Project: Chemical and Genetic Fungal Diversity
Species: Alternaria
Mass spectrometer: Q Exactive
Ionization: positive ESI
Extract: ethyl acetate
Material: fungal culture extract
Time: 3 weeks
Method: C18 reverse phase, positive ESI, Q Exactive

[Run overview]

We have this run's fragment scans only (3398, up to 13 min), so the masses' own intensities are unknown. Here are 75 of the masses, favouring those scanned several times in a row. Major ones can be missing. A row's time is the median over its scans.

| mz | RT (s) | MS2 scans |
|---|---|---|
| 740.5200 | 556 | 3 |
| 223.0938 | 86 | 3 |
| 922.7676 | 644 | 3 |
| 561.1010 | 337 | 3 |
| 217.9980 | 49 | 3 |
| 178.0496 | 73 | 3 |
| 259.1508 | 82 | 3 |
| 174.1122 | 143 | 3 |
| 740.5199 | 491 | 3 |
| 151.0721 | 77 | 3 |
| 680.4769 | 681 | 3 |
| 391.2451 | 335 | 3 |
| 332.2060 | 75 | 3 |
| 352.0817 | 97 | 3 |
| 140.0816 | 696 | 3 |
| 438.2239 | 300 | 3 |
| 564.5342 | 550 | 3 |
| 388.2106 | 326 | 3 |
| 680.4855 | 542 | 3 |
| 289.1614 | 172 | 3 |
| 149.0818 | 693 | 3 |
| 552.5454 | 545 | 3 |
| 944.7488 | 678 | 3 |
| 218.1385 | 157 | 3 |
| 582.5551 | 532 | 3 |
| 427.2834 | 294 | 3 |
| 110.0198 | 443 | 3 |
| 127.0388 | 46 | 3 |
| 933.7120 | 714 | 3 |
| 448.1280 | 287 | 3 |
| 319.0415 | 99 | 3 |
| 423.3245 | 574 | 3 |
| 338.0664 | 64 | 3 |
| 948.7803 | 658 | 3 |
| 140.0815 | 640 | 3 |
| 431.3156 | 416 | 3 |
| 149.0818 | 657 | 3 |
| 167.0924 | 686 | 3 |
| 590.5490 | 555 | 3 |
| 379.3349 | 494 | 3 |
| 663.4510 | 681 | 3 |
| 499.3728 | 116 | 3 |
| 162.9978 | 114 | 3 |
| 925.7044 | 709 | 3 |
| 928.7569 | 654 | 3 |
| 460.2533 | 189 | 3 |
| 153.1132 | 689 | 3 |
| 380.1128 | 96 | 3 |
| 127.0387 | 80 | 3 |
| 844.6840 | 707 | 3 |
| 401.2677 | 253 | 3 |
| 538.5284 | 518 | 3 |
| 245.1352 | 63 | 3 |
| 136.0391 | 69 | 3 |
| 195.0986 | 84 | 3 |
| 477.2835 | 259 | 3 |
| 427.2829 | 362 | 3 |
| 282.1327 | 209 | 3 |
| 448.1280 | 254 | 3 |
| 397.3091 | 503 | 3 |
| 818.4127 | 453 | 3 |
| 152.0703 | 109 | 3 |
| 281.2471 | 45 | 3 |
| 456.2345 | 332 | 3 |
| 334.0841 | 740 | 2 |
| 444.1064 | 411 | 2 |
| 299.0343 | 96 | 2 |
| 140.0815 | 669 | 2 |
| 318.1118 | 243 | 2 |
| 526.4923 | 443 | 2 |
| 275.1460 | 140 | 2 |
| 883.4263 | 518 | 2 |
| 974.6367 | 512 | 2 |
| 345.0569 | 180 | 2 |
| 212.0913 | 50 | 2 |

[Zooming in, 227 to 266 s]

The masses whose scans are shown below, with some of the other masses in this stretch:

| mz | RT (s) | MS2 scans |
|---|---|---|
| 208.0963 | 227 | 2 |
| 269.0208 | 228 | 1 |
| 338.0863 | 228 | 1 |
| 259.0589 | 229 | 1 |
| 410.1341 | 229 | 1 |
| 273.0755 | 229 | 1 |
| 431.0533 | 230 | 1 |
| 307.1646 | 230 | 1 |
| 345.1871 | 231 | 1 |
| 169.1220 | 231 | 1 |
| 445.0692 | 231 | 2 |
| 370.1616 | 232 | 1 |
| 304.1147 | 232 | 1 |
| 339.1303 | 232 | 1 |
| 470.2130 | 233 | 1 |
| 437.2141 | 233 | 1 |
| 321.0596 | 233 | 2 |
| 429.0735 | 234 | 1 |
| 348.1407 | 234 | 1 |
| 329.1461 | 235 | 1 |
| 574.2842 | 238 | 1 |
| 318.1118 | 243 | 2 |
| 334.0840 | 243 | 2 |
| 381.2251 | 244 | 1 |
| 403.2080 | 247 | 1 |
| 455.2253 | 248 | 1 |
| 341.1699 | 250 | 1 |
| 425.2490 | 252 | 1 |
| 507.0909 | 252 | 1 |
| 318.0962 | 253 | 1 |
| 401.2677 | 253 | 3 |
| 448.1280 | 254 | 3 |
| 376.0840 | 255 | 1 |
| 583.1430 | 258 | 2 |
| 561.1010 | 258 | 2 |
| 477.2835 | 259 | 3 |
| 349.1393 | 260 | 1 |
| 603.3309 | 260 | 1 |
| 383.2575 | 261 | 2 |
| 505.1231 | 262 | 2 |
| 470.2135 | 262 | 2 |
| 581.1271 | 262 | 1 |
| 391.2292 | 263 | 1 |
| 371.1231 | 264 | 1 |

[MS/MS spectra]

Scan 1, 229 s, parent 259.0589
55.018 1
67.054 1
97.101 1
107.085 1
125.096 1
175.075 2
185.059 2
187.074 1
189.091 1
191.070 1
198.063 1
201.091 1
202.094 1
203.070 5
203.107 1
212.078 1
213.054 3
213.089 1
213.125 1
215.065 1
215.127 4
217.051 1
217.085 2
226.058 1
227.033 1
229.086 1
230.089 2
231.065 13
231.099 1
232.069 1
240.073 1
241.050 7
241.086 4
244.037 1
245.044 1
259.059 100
Mass differences fit H2O to 241.050, CO to 231.065, CH2O2 to 213.054, C2H2O3 to 185.059. Likely formula C14H10O5 ([M+H]+, ion C14H11O5+). A better scan would help confirm this. Confidence 0.75.
Structure candidates for C14H10O5 [M+H]+, most likely first: Cc1c2cc(O)c(=O)cc-2oc2cc(O)c(O)cc12 (0.34) | 2,3,9-trihydroxy-8-methylbenzo[c]chromen-6-one, Cc1cc2c(=O)oc3cc(O)c(O)cc3c2cc1O (0.07) | not listed (0.59)

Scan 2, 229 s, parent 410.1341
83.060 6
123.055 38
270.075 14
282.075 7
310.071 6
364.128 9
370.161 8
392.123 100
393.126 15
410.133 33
Mass differences fit H2O to 392.123. Tentative formulas, best first: C21H20N3O6+, score 0.68; C19H22ClN5NaO2+, score 0.09. Top candidate: [M+H]+ of C21H19N3O6. Assuming C21H20N3O6+: peaks explained: 392.123 C21H18N3O5+, 364.128 C20H18N3O4+, 270.075 C15H12NO4+, 123.055 C6H7N2O+. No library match.

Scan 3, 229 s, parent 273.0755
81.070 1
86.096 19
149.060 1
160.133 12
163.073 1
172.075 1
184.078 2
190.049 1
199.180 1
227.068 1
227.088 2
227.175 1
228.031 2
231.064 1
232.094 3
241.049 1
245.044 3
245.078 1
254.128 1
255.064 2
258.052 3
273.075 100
Mass differences fit C2H4 to 245.044. By mass alone: 86.096 C5H12N+. Often a marker: 86.096 (leucine or isoleucine immonium); isomers are possible. No formula scored well. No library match.

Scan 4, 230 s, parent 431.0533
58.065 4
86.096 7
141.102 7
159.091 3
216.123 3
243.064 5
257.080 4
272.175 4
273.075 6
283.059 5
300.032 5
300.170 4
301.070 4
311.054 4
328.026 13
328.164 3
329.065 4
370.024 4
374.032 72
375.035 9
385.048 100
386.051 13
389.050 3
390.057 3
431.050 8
Mass differences fit CH2O2 to 385.048. Likely formula C19H14N2O8S ([M+H]+, ion C19H15N2O8S+). Confidence 0.75.

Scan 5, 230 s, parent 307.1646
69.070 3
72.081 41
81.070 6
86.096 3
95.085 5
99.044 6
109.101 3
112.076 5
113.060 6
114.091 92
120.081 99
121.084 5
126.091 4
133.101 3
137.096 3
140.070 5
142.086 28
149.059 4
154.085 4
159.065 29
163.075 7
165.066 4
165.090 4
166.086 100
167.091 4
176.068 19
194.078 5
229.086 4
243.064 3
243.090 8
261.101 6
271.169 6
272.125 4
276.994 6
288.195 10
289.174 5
[M+H]+ of C16H22N2O4; a weak lead is Acetyl-valyl-phenylalanine, CC(=O)NC(C(=O)NC(Cc1ccccc1)C(=O)O)C(C)C or something close to it. Confidence 0.53.

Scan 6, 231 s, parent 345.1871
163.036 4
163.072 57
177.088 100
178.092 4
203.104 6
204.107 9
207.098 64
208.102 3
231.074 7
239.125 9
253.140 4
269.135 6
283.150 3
Ion formula probably C15H30NaO7+. This ion alone may not settle the call. Confidence 0.61.

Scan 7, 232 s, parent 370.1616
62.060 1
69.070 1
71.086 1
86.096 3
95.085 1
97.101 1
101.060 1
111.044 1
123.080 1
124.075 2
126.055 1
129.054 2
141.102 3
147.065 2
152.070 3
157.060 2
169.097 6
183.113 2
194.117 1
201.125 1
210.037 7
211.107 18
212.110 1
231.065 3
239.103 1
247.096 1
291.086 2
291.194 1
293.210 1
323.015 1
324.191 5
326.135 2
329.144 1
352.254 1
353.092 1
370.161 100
Ion formula probably C19H25NNaO5+. A better scan would help confirm this.

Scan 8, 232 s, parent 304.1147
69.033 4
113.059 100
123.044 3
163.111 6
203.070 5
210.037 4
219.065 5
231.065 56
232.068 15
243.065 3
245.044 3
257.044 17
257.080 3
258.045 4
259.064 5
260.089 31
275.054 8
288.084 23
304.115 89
Likely formula C14H19NO5 ([M+Na]+, ion C14H19NNaO5+). Confidence 0.75.
Structure candidates for C14H19NO5 [M+Na]+, most likely first: Sanfetrinem, COC1CCCC2C1=C(C(=O)O)N1C(=O)C(C(C)O)C21 (0.14) | not listed (0.86)

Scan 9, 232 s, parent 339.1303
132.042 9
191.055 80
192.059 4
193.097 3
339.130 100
Ion formula probably C17H20N2NaO4+. This ion alone may not settle the call. Confidence 0.80.

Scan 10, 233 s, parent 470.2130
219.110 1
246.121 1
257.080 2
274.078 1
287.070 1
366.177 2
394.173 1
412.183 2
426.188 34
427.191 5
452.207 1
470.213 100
Ion formula probably C24H33NNaO7+. A better scan would help confirm this. Confidence 0.77.

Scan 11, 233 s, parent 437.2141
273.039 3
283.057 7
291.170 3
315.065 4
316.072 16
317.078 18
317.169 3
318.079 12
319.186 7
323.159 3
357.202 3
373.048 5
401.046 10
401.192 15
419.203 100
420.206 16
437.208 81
Mass differences fit H2O to 419.203, 2 H2O to 401.192. Tentative formulas, best first: C21H34NaO8+, score 0.17. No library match.

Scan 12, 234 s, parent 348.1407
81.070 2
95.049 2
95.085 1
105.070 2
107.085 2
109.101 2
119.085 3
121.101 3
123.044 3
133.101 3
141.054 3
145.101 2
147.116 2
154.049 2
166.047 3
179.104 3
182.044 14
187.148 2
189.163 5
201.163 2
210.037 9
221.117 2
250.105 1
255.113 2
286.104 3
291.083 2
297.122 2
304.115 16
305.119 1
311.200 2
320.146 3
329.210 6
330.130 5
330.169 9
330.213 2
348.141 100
Fragments: 330.130 C16H21NNaO5+, 304.115 C14H19NNaO5+, 210.037 C7H9NNaO5+, 182.044 C8H8NO4+. Likely formula C16H23NO6 ([M+Na]+, ion C16H23NNaO6+). Confidence 0.99.

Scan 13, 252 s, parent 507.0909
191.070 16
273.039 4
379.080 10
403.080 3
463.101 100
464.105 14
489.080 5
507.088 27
Assigned ions: 489.080 C26H17O10+, 463.101 C25H19O9+, 379.080 C21H15O7+, 191.070 C11H11O3+. Ion formula probably C26H19O11+. Confidence 0.68.

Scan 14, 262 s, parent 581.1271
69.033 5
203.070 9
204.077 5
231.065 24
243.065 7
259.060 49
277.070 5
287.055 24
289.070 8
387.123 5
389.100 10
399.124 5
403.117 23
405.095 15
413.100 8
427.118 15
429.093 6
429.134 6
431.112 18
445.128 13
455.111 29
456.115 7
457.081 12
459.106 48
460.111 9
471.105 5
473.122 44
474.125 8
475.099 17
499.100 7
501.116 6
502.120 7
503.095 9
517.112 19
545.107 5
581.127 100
Fragments: 473.122 C27H21O8+, 459.106 C26H19O8+, 259.060 C14H11O5+. Likely formula C29H24O13 ([M+H]+, ion C29H25O13+). Confidence 0.91.

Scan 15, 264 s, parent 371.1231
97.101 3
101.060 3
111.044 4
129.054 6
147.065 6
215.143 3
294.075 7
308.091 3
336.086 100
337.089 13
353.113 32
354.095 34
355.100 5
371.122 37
Ion formula C19H19N2O6+; adduct and structure open. Confidence 0.97.

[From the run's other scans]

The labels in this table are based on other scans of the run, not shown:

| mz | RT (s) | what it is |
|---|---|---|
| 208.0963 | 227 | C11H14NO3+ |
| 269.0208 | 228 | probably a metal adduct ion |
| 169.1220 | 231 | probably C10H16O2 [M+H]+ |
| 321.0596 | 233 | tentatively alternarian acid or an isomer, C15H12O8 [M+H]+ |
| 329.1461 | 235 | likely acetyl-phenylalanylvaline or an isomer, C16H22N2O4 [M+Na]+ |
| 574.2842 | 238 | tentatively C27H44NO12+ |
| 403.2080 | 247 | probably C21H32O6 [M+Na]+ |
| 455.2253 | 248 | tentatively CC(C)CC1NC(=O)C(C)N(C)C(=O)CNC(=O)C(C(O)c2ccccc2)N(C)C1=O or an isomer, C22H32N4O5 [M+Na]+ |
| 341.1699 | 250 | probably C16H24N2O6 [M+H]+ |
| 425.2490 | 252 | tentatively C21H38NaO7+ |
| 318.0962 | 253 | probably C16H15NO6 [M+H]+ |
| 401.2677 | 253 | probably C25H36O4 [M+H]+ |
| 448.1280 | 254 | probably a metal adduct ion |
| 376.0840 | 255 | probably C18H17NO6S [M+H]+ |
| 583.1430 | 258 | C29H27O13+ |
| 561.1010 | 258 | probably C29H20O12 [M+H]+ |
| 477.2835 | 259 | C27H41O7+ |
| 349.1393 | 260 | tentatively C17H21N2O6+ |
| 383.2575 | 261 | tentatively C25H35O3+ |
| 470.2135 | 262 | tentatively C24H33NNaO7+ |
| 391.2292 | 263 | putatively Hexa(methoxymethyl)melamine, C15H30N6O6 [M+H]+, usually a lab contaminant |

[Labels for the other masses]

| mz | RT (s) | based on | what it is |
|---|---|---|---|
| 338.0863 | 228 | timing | probably [M+NH4]+ of the molecule that gives 321.0596 (tentatively alternarian acid or an isomer) |
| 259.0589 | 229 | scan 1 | probably C14H10O5 [M+H]+ |
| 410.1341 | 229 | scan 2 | unassigned |
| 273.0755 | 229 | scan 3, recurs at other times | unassigned (perhaps background, or a peak's tail) |
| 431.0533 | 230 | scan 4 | probably C19H14N2O8S [M+H]+ |
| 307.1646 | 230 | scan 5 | tentatively Acetyl-valyl-phenylalanine or an isomer, C16H22N2O4 [M+H]+ |
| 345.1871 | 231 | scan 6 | tentatively C15H30NaO7+ |
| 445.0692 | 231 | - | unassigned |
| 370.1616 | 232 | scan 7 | tentatively C19H25NNaO5+ |
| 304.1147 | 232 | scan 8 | probably C14H19NO5 [M+Na]+ |
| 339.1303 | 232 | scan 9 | tentatively C17H20N2NaO4+ |
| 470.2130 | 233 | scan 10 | tentatively C24H33NNaO7+ |
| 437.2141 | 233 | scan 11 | unassigned |
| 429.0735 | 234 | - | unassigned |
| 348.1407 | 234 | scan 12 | probably C16H23NO6 [M+Na]+ |
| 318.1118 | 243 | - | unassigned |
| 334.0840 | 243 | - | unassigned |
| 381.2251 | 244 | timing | probably [M+H]+ of the molecule that gives 403.2080 (C21H32O6) |
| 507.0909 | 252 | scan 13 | tentatively C26H19O11+ |
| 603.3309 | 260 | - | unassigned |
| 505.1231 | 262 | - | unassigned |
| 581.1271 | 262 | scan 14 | probably C29H24O13 [M+H]+ |
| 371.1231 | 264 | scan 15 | C19H19N2O6+ |

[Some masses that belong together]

- At 233 s, 2 masses probably come from one molecule, tentatively alternarian acid or an isomer (C15H12O8): 321.0596 [M+H]+ and 338.0863 [M+NH4]+.
- At 247 s, 2 masses probably come from one molecule, C21H32O6: 403.2080 [M+Na]+ and 381.2251 [M+H]+.